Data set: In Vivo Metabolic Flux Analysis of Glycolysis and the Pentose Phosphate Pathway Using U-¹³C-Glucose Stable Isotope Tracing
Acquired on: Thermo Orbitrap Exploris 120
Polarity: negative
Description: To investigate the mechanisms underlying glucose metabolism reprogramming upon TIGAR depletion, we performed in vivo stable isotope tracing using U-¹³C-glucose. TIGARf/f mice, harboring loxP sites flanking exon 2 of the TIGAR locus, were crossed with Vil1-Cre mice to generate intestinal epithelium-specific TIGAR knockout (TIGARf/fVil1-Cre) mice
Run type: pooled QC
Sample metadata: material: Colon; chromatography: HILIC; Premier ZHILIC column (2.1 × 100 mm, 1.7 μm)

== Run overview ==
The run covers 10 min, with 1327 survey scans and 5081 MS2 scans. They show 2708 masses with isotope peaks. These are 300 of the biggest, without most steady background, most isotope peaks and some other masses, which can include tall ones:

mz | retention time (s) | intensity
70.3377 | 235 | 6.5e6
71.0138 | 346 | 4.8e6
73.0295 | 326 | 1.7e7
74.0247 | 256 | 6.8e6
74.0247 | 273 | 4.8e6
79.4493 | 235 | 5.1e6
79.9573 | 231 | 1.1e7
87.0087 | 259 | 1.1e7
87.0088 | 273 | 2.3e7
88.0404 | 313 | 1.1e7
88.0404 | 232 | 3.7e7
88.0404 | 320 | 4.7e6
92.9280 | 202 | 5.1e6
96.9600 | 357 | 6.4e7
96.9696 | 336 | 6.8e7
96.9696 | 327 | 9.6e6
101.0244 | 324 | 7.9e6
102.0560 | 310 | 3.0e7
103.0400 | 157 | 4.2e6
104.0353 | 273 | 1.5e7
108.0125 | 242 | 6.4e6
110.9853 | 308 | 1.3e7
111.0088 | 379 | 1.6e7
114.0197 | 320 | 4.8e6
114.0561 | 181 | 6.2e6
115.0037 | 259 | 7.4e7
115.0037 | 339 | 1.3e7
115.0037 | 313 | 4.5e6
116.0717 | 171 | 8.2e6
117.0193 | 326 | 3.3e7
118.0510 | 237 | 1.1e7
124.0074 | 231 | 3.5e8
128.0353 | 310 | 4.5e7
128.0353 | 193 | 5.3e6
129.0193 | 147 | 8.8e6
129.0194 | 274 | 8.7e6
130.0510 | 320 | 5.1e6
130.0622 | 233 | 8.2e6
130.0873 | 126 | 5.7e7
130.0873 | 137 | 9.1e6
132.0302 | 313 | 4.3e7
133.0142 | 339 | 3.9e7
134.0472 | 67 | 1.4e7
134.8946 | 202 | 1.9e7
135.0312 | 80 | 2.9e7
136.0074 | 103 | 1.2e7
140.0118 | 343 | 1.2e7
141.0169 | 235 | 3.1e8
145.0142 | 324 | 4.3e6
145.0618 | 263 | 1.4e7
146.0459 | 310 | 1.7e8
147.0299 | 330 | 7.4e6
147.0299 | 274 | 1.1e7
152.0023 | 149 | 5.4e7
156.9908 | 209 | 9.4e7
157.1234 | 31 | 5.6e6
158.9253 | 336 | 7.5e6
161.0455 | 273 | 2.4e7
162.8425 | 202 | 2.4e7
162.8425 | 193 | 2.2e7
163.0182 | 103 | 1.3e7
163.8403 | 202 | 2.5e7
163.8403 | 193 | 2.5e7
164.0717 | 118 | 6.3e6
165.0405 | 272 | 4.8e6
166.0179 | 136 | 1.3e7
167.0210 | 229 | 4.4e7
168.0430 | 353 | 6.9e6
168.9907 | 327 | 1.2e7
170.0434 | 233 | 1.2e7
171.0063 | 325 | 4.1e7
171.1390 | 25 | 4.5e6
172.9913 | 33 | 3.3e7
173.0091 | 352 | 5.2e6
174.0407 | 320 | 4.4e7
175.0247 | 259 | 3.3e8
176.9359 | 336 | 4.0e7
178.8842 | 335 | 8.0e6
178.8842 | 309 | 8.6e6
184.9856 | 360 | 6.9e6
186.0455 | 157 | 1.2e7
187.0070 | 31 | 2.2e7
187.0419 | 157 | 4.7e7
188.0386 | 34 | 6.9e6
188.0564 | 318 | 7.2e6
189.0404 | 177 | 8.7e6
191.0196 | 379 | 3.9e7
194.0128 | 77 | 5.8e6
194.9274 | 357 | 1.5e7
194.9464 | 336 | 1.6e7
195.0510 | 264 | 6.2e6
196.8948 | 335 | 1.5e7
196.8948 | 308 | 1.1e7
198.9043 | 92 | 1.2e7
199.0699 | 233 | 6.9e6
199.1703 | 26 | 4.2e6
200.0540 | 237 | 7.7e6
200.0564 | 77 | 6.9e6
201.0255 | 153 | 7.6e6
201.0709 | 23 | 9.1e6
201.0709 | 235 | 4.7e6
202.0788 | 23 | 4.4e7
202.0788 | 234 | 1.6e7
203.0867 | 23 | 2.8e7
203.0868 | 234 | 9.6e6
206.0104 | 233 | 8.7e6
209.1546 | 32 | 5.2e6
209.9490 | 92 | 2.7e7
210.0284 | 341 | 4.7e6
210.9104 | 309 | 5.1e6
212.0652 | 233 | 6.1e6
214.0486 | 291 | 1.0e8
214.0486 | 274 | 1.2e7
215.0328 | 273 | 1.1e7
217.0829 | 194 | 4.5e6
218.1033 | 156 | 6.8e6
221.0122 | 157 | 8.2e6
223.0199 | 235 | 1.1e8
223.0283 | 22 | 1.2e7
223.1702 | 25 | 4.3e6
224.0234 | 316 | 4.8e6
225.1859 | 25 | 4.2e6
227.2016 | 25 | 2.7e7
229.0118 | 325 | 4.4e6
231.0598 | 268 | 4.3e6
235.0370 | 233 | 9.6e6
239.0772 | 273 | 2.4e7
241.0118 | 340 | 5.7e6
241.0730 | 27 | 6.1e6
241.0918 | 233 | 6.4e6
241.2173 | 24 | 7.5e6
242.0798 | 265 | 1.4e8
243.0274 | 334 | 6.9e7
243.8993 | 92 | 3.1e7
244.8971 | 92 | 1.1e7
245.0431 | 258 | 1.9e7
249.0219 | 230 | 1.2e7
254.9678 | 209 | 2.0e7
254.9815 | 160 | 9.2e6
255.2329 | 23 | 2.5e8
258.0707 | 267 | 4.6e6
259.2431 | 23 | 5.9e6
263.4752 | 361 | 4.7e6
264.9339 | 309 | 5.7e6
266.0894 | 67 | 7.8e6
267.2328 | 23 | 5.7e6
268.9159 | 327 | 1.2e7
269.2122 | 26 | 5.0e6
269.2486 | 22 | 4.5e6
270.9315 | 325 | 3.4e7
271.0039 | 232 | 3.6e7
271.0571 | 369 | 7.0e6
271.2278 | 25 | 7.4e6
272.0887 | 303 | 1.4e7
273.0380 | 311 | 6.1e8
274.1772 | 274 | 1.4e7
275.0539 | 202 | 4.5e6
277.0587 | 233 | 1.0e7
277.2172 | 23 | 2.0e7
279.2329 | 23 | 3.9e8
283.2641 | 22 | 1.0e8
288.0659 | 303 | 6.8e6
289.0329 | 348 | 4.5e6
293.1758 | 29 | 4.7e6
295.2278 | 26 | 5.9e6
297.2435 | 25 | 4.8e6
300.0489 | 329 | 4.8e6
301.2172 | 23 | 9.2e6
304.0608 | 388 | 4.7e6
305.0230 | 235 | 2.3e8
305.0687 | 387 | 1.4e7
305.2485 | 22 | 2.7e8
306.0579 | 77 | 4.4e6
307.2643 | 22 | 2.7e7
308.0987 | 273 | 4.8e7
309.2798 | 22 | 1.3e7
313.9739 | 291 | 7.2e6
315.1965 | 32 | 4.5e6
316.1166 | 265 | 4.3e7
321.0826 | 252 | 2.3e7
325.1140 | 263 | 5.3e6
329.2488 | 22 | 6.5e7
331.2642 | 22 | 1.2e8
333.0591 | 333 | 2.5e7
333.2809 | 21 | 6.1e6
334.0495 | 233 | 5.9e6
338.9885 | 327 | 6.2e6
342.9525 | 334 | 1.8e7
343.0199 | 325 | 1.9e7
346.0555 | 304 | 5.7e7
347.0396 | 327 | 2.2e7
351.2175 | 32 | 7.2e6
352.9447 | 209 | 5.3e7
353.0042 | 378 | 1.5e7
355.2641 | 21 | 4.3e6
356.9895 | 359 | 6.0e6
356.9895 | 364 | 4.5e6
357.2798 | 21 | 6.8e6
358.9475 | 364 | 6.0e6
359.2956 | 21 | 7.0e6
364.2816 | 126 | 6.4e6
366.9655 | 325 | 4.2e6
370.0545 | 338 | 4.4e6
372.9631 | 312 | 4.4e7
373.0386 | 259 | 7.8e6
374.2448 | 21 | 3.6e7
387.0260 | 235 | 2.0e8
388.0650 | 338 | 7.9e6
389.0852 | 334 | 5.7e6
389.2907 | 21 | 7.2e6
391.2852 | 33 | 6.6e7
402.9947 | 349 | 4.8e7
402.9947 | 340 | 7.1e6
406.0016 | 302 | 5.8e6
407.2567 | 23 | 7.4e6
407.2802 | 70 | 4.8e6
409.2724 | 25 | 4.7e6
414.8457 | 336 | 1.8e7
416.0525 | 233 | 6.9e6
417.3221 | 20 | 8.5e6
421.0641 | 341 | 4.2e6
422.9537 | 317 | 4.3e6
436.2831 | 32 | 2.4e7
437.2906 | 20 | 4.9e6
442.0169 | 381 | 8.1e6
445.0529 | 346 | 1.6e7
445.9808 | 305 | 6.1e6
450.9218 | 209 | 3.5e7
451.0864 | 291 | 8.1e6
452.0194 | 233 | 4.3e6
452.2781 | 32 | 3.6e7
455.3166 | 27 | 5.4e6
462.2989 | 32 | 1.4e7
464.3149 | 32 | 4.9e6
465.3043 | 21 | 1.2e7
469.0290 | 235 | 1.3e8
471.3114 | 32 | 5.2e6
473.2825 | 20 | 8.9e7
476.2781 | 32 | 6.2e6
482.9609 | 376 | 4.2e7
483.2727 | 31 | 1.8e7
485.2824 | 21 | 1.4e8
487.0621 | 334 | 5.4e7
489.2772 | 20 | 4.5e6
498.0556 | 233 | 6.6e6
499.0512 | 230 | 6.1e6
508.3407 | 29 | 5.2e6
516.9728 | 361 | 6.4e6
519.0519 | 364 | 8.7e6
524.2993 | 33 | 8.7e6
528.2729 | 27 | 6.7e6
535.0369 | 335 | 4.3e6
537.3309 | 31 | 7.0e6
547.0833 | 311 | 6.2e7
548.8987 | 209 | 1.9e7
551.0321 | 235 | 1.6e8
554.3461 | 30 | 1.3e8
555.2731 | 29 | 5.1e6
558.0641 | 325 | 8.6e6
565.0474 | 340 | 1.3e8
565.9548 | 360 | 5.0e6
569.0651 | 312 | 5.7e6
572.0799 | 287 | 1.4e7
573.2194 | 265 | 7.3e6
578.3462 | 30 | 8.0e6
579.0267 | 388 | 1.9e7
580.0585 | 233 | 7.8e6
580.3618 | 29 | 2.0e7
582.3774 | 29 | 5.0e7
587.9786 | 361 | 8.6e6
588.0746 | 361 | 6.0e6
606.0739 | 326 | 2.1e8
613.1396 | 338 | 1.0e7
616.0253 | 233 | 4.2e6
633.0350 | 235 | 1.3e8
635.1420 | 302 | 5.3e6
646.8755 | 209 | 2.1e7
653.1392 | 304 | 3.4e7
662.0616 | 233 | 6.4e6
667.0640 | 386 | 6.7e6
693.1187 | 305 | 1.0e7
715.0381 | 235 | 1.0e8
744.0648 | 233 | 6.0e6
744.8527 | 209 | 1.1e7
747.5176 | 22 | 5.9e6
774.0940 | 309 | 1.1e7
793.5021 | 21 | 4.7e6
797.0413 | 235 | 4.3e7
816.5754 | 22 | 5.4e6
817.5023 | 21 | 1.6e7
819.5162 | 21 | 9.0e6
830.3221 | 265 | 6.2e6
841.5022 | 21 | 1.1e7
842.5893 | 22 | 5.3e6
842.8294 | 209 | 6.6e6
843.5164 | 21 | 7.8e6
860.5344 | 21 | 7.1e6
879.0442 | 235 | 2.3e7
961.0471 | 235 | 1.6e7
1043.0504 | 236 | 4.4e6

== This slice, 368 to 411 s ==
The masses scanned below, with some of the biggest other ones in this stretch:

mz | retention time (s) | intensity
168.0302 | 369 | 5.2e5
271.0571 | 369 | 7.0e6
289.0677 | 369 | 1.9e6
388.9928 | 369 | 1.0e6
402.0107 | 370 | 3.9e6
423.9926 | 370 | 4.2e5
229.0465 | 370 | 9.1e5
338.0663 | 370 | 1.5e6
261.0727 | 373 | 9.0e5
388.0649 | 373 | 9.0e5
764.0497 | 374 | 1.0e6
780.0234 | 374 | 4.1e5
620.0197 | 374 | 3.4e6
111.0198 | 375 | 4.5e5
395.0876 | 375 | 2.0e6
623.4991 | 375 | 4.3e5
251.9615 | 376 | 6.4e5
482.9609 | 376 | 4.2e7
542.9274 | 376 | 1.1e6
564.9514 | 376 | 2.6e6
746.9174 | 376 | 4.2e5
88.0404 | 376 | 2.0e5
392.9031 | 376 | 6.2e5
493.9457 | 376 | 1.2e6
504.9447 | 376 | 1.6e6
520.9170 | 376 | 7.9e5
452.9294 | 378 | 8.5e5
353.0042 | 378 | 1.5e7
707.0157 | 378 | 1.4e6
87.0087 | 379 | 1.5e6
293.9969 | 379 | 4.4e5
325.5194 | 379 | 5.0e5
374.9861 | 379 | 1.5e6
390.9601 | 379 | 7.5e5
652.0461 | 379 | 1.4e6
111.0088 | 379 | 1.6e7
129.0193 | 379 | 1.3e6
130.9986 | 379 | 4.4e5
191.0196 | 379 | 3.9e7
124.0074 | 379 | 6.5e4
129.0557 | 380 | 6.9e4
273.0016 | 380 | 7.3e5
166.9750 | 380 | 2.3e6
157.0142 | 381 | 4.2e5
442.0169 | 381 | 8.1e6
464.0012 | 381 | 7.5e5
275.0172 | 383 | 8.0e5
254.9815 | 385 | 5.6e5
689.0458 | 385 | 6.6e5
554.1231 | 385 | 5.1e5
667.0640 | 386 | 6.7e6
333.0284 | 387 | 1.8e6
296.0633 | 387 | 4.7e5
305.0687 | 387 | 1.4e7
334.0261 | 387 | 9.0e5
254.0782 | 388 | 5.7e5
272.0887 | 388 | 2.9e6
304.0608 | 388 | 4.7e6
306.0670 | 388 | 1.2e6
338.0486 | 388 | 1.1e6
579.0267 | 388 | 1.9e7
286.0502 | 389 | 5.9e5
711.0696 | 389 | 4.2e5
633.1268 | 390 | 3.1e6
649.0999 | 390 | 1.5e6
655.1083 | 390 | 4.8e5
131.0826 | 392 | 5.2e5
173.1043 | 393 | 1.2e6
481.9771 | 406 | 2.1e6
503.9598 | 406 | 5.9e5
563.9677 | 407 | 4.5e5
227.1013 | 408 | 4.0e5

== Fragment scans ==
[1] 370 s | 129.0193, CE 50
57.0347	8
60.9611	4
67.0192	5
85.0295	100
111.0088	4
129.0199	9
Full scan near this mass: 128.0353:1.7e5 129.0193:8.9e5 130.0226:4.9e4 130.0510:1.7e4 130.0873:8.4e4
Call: The ion is C5H5O4-. Confidence 1.00.
Assigned peaks: 129.0199 precursor; 85.0295 C4H5O2- (CO2 lost); 67.0192 C4H3O- (CH2O3 lost); 57.0347 C3H5O- (C2O3 lost)

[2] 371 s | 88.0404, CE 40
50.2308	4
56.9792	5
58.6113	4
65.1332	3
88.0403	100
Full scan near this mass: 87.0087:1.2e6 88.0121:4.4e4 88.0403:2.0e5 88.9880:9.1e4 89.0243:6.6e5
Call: The ion is C3H6NO2-. May be an in-source fragment.

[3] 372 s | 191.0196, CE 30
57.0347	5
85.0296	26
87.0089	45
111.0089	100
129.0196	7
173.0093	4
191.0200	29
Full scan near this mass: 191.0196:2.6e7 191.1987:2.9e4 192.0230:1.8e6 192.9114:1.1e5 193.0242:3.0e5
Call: Neutral formula C6H8O7 ([M-H]-); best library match Citric acid, SMILES O=C(O)CC(O)(CC(=O)O)C(=O)O. Class: Organic acids and derivatives > Carboxylic acids and derivatives.
Assigned peaks: 191.0200 precursor; 173.0093 C6H5O6- (H2O lost); 129.0196 C5H5O4- (CH2O3 lost); 111.0089 C5H3O3- (CH4O4 lost); 87.0089 C3H3O3-; 85.0296 C4H5O2-; 57.0347 C3H5O-

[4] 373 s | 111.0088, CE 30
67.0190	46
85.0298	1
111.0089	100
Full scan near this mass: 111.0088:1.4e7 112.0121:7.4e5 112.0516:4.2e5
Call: Appears at about the same time as scan 3, which has this ion among its fragments, so it may be a piece broken off in the ion source. Going by this scan only: Likely formula C5H4O3 ([M-H]-, ion C5H3O3-). Confidence 0.95.
Structure candidates for C5H4O3 [M-H]-, most likely first: 3-Furoic acid, O=C(O)c1ccoc1, p=34%; 5-oxo-2H-furan-3-carbaldehyde, O=CC1=CC(=O)OC1, p=8%; 2-Furoic acid, O=C(O)c1ccco1, p=5%; none of these, p=53%
Assigned peaks: 111.0089 precursor; 67.0190 C4H3O- (CO2 lost)

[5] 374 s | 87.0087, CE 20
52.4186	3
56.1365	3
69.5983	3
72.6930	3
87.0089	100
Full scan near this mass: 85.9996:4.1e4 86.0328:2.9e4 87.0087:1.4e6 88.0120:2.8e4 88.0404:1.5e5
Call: The ion is C3H3O3-. This ion alone may not settle the call.

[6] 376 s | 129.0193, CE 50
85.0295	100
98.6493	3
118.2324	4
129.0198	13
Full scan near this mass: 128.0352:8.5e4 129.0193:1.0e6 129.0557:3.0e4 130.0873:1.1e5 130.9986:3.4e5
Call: The ion is C5H5O4-. A better scan would help confirm this. Confidence 0.97.
Assigned peaks: 129.0198 precursor; 85.0295 C4H5O2- (CO2 lost)

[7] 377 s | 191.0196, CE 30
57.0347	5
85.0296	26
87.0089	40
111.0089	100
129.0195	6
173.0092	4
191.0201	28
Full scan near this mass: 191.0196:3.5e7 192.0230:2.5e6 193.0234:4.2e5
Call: [M-H]-, C6H8O7, O=C(O)CC(O)(CC(=O)O)C(=O)O, Citric acid [level 2]. Belongs to Organic acids and derivatives / Carboxylic acids and derivatives.
Assigned peaks: 191.0201 precursor; 173.0092 C6H5O6- (H2O lost); 129.0195 C5H5O4- (CH2O3 lost); 111.0089 C5H3O3- (CH4O4 lost); 87.0089 C3H3O3-; 85.0296 C4H5O2-; 57.0347 C3H5O-

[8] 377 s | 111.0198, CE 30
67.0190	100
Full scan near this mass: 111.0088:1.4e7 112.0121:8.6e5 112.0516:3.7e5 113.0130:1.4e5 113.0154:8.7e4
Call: The ion is C4H3N2O2-. A better scan would help confirm this. The spectrum may be mixed.

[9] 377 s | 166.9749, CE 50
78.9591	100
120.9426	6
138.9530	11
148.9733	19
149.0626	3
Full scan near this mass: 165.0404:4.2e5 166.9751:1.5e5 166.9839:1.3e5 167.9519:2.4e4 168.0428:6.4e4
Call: Likely formula C3H5O6P ([M-H]-, ion C3H4O6P-). Confidence 0.95.
Structure candidates for C3H5O6P [M-H]-, most likely first: Phosphoenolpyruvate, C=C(OP(=O)(O)O)C(=O)O, p=23%; phosphono 2-oxopropanoate, CC(=O)C(=O)OP(=O)(O)O, p=5%; phosphono prop-2-eneperoxoate, C=CC(=O)OOP(=O)(O)O, p=4%; none of these, p=68%
Assigned peaks: 78.9591 O3P- (C3H4O3 lost)

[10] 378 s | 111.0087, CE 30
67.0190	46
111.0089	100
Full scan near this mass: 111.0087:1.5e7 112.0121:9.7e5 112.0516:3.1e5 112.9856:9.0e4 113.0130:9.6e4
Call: Elutes with scan 3, which has this ion among its fragments, so it may be a piece broken off in the ion source. Going by this scan only: Likely formula C5H4O3 ([M-H]-, ion C5H3O3-). A better scan would help confirm this. Confidence 0.92.
Structure candidates for C5H4O3 [M-H]-, most likely first: Citraconic anhydride, CC1=CC(=O)OC1=O, p=13%; 4-hydroxy-5-methylidenefuran-2-one, C=C1OC(=O)C=C1O, p=7%; C=C1C=C(O)C(=O)O1 (in silico), p=3%; none of these, p=77%
Assigned peaks: 111.0089 precursor; 67.0190 C4H3O- (CO2 lost)

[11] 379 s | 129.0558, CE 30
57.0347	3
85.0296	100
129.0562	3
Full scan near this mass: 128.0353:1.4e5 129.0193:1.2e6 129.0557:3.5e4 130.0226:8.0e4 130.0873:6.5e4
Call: Likely formula C6H10O3 ([M-H]-, ion C6H9O3-). Confidence 0.94.
Structure candidates for C6H10O3 [M-H]-, most likely first: 2-Oxohexanoic acid, CCCCC(=O)C(=O)O, p=26%; 4-methyl-2-oxopentanoic acid, CC(C)CC(=O)C(=O)O, p=4%; none of these, p=70%
Assigned peaks: 129.0562 precursor; 85.0296 C4H5O2- (C2H4O lost)

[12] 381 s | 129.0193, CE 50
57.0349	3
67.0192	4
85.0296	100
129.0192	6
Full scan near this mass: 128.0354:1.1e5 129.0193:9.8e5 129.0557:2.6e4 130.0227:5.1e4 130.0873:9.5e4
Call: The ion is C5H5O4-. Confidence 0.99.
Assigned peaks: 129.0192 precursor; 85.0296 C4H5O2- (CO2 lost); 67.0192 C4H3O- (CH2O3 lost)

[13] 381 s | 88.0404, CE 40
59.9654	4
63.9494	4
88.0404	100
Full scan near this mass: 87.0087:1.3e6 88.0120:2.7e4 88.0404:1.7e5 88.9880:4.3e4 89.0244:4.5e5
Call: The ion is C3H6NO2-. May be an in-source fragment.

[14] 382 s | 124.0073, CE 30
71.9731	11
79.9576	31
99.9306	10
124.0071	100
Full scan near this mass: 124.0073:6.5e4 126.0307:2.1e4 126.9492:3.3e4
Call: Likely formula C2H7NO3S ([M-H]-, ion C2H6NO3S-). Confidence 0.98.
Structure candidates for C2H7NO3S [M-H]-, most likely first: Taurine, NCCS(=O)(=O)O, p=48%; N-hydroxyethanesulfonimidic acid, CCS(=O)(O)=NO, p=5%; dimethylsulfamic acid, CN(C)S(=O)(=O)O, p=3%; none of these, p=44%

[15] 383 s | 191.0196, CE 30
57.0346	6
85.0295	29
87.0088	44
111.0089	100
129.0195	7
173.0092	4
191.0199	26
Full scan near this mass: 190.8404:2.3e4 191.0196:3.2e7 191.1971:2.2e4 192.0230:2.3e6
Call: Neutral formula C6H8O7 ([M-H]-); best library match Citric acid, SMILES O=C(O)CC(O)(CC(=O)O)C(=O)O. Compound class: Organic acids and derivatives > Carboxylic acids and derivatives.
Assigned peaks: 191.0199 precursor; 173.0092 C6H5O6- (H2O lost); 129.0195 C5H5O4- (CH2O3 lost); 111.0089 C5H3O3- (CH4O4 lost); 87.0088 C3H3O3-; 85.0295 C4H5O2-; 57.0346 C3H5O-

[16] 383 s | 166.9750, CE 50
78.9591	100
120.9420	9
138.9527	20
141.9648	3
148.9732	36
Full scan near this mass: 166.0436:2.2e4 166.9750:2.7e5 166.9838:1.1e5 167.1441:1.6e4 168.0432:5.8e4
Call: Likely formula C3H5O6P ([M-H]-, ion C3H4O6P-). Confidence 0.95.
Structure candidates for C3H5O6P [M-H]-, most likely first: Phosphoenolpyruvate, C=C(OP(=O)(O)O)C(=O)O, p=23%; phosphono 2-oxopropanoate, CC(=O)C(=O)OP(=O)(O)O, p=5%; phosphono prop-2-eneperoxoate, C=CC(=O)OOP(=O)(O)O, p=4%; none of these, p=68%
Assigned peaks: 78.9591 O3P- (C3H4O3 lost)

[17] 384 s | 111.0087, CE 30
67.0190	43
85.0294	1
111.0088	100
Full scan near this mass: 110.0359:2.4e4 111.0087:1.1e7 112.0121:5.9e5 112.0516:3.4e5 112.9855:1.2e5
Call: This mass peaks at the same time as that of scan 3, whose fragments include this mass, so it may be a piece broken off in the ion source. Going by this scan only: Likely formula C5H4O3 ([M-H]-, ion C5H3O3-). Confidence 0.99.
Structure candidates for C5H4O3 [M-H]-, most likely first: Citraconic anhydride, CC1=CC(=O)OC1=O, p=9%; 2-Furoic acid, O=C(O)c1ccco1, p=5%; 4-hydroxy-5-methylidenefuran-2-one, C=C1OC(=O)C=C1O, p=4%; 3-Furoic acid, O=C(O)c1ccoc1, p=4%; C=C1C=C(O)C(=O)O1 (in silico), p=3%; none of these, p=75%
Assigned peaks: 111.0088 precursor; 67.0190 C4H3O- (CO2 lost)

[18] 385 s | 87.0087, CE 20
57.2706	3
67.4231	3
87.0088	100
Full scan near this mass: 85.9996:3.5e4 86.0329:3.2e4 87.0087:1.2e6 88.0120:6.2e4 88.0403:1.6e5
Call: Best ion formula, uncertain: C3H3O3-. This ion alone may not settle the call.

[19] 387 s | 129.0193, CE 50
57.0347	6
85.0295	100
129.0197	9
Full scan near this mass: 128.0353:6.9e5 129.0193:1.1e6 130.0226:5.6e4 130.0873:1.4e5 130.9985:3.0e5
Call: The ion is C5H5O4-. Confidence 1.00.
Assigned peaks: 129.0197 precursor; 85.0295 C4H5O2- (CO2 lost); 57.0347 C3H5O- (C2O3 lost)

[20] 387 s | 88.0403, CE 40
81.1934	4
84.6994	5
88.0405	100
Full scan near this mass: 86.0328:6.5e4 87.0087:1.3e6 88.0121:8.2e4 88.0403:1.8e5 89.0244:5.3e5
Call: Best ion formula, uncertain: C3H6NO2-. May be an in-source fragment.

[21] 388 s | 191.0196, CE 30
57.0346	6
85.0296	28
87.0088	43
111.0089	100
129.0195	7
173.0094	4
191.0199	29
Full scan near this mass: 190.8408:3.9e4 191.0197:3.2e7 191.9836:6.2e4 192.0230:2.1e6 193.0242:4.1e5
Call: Neutral formula C6H8O7 ([M-H]-); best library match Citric acid, SMILES O=C(O)CC(O)(CC(=O)O)C(=O)O. (Carboxylic acids and derivatives).
Assigned peaks: 191.0199 precursor; 173.0094 C6H5O6- (H2O lost); 129.0195 C5H5O4- (CH2O3 lost); 111.0089 C5H3O3- (CH4O4 lost); 87.0088 C3H3O3-; 85.0296 C4H5O2-; 57.0346 C3H5O-

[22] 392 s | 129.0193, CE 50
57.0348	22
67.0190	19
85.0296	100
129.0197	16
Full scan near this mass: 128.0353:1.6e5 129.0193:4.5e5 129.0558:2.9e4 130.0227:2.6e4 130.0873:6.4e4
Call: The ion is C5H5O4-. Confidence 1.00.
Assigned peaks: 129.0197 precursor; 85.0296 C4H5O2- (CO2 lost); 67.0190 C4H3O- (CH2O3 lost); 57.0348 C3H5O- (C2O3 lost)

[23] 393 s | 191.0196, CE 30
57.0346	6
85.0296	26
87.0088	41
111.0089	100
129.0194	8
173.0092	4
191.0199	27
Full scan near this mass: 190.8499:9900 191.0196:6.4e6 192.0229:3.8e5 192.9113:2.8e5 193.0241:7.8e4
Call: Citric acid, C6H8O7, [M-H]-, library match (level 2). SMILES O=C(O)CC(O)(CC(=O)O)C(=O)O. (Organic acids and derivatives / Carboxylic acids and derivatives).
Assigned peaks: 191.0199 precursor; 173.0092 C6H5O6- (H2O lost); 129.0194 C5H5O4- (CH2O3 lost); 111.0089 C5H3O3- (CH4O4 lost); 87.0088 C3H3O3-; 85.0296 C4H5O2-; 57.0346 C3H5O-

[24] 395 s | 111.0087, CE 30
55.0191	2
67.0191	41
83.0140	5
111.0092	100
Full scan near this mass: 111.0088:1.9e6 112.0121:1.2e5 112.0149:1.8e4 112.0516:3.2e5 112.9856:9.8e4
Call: This mass peaks at the same time as that of scan 3, whose fragments include this mass, so it may be a piece broken off in the ion source. From this scan alone: Likely formula C5H4O3 ([M-H]-, ion C5H3O3-). Confidence 0.98.
Structure candidates for C5H4O3 [M-H]-, most likely first: 5-hydroxyfuran-2-carbaldehyde, O=Cc1ccc(O)o1, p=8%; 5-hydroxypyran-2-one, O=c1ccc(O)co1, p=8%; 4-hydroxy-5-methylidenefuran-2-one, C=C1OC(=O)C=C1O, p=6%; 3-hydroxy-2H-pyran-2-one, O=c1occcc1O, p=6%; none of these, p=72%
Assigned peaks: 111.0092 precursor; 83.0140 C4H3O2- (CO lost); 67.0191 C4H3O- (CO2 lost); 55.0191 C3H3O- (C2O2 lost)

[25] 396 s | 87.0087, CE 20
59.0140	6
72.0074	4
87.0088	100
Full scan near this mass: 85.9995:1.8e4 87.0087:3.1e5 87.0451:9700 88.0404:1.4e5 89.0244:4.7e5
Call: The ion is C3H3O3-. May be an in-source fragment. Confidence 0.96.
Assigned peaks: 87.0088 precursor; 59.0140 C2H3O2- (CO lost)

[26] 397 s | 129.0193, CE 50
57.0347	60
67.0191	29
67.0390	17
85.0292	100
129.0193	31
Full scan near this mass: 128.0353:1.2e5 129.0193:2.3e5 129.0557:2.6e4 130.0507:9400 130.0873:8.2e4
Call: The ion is C5H5O4-. Confidence 1.00.
Assigned peaks: 129.0193 precursor; 85.0292 C4H5O2- (CO2 lost); 67.0191 C4H3O- (CH2O3 lost); 57.0347 C3H5O- (C2O3 lost)

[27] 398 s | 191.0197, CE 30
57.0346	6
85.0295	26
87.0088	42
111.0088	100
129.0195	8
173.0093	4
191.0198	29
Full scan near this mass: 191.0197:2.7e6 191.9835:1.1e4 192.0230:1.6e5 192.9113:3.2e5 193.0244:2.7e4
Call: Citric acid, C6H8O7, [M-H]-, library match (level 2). SMILES O=C(O)CC(O)(CC(=O)O)C(=O)O. (Organic acids and derivatives / Carboxylic acids and derivatives).
Assigned peaks: 191.0198 precursor; 173.0093 C6H5O6- (H2O lost); 129.0195 C5H5O4- (CH2O3 lost); 111.0088 C5H3O3- (CH4O4 lost); 87.0088 C3H3O3-; 85.0295 C4H5O2-; 57.0346 C3H5O-

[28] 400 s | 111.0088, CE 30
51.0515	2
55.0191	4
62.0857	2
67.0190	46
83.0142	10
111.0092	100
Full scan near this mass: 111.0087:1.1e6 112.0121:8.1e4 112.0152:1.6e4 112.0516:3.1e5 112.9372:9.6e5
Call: This mass peaks at the same time as that of scan 3, which has this ion among its fragments, so it may be a piece broken off in the ion source. From this scan alone: The ion is C5H3O3-. Confidence 1.00.
Assigned peaks: 111.0092 precursor; 83.0142 C4H3O2- (CO lost); 67.0190 C4H3O- (CO2 lost); 55.0191 C3H3O- (C2O2 lost)

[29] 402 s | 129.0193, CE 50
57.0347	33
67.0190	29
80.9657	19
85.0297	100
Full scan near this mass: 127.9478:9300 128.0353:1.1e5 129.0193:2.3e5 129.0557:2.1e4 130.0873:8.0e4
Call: The ion is C5H5O4-. Confidence 1.00.
Assigned peaks: 85.0297 C4H5O2- (CO2 lost); 67.0190 C4H3O- (CH2O3 lost); 57.0347 C3H5O- (C2O3 lost)

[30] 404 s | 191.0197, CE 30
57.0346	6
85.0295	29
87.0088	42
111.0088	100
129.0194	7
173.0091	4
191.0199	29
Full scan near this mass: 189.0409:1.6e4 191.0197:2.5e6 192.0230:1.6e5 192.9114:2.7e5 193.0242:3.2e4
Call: Neutral formula C6H8O7 ([M-H]-); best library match Citric acid, SMILES O=C(O)CC(O)(CC(=O)O)C(=O)O. Belongs to Organic acids and derivatives / Carboxylic acids and derivatives.
Assigned peaks: 191.0199 precursor; 173.0091 C6H5O6- (H2O lost); 129.0194 C5H5O4- (CH2O3 lost); 111.0088 C5H3O3- (CH4O4 lost); 87.0088 C3H3O3-; 85.0295 C4H5O2-; 57.0346 C3H5O-

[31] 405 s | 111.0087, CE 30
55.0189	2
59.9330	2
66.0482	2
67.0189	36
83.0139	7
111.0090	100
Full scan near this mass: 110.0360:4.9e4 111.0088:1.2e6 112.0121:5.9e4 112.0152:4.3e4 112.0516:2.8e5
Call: This mass peaks at the same time as that of scan 3, which has this ion among its fragments, so it may be a piece formed before the scan. Going by this scan only: The ion is C5H3O3-. Confidence 1.00.
Assigned peaks: 111.0090 precursor; 83.0139 C4H3O2- (CO lost); 67.0189 C4H3O- (CO2 lost); 55.0189 C3H3O- (C2O2 lost)

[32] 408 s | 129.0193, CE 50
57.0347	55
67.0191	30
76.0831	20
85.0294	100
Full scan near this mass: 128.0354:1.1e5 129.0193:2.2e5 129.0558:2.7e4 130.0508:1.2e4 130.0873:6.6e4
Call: The ion is C5H5O4-. Confidence 1.00.
Assigned peaks: 85.0294 C4H5O2- (CO2 lost); 67.0191 C4H3O- (CH2O3 lost); 57.0347 C3H5O- (C2O3 lost)

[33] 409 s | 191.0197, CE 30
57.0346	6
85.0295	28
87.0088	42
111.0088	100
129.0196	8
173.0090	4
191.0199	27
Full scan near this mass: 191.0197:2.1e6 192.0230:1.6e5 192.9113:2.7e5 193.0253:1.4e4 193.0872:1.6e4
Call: [M-H]-, C6H8O7, O=C(O)CC(O)(CC(=O)O)C(=O)O, Citric acid [level 2]. Class: Carboxylic acids and derivatives.
Assigned peaks: 191.0199 precursor; 173.0090 C6H5O6- (H2O lost); 129.0196 C5H5O4- (CH2O3 lost); 111.0088 C5H3O3- (CH4O4 lost); 87.0088 C3H3O3-; 85.0295 C4H5O2-; 57.0346 C3H5O-

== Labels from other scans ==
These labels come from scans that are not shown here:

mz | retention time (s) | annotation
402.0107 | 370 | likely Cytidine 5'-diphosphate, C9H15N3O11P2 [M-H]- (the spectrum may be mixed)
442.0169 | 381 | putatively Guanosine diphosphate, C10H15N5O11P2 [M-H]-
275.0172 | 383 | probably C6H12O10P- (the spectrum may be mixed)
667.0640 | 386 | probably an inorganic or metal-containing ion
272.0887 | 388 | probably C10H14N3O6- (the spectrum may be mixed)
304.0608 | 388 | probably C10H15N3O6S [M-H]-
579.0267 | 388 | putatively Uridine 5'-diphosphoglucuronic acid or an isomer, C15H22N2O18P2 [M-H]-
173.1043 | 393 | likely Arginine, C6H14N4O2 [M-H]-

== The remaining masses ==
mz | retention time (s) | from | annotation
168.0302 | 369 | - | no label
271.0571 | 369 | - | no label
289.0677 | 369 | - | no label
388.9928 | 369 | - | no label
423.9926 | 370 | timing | probably [M+Na-2H]- of the molecule that gives 402.0107 (likely Cytidine 5'-diphosphate)
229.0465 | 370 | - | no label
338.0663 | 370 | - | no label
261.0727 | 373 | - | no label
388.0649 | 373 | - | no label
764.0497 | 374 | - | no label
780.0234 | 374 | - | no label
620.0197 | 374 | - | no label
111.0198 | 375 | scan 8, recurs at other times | probably C4H3N2O2- (the spectrum may be mixed) (perhaps background, or a peak's tail)
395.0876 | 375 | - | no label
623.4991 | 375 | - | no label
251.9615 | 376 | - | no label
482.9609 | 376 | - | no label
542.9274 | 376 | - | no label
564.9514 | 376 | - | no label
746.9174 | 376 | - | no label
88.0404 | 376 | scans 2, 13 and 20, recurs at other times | probably C3H6NO2- (perhaps background, or a peak's tail)
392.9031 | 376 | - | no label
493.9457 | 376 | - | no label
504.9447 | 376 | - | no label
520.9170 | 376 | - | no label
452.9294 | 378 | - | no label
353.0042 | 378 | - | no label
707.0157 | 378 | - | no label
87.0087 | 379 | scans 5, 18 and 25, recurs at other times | probably C3H3O3- (perhaps background, or a peak's tail)
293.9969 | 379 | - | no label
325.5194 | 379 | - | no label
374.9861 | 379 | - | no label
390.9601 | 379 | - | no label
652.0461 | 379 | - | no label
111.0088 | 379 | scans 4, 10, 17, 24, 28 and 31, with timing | C5H3O3-, probably an in-source fragment of the molecule that gives 191.0196 (putatively Citric acid)
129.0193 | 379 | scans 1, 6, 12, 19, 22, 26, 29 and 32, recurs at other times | C5H5O4- (perhaps background, or a peak's tail)
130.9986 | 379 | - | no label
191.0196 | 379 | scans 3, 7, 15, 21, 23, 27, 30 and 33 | putatively Citric acid, C6H8O7 [M-H]-
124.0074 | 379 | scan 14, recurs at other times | probably C2H7NO3S [M-H]- (perhaps background, or a peak's tail)
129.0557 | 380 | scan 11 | probably C6H10O3 [M-H]-
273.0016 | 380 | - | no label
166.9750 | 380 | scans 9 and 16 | probably C3H5O6P [M-H]-
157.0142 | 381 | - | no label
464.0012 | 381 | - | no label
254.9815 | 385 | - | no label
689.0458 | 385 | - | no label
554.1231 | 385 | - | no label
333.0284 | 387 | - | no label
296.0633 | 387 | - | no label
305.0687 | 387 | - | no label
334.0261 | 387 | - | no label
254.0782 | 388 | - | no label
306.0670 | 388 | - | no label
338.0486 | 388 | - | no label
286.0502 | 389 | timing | probably [M-H-H2O]- of the molecule that gives 304.0608 (C10H15N3O6S)
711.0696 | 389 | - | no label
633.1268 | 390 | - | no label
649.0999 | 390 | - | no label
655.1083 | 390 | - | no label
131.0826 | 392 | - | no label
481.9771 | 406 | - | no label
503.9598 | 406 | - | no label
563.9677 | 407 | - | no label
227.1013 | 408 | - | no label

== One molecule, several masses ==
- At 370 s, 2 masses probably come from one molecule, likely Cytidine 5'-diphosphate (C9H15N3O11P2): 402.0107 [M-H]- and 423.9926 [M+Na-2H]-.
- At 379 s, 2 masses probably come from one molecule, putatively Citric acid (C6H8O7): 191.0196 [M-H]- and 111.0088 fragment.
- At 388 s, 2 masses probably come from one molecule, C10H15N3O6S: 304.0608 [M-H]- and 286.0502 [M-H-H2O]-.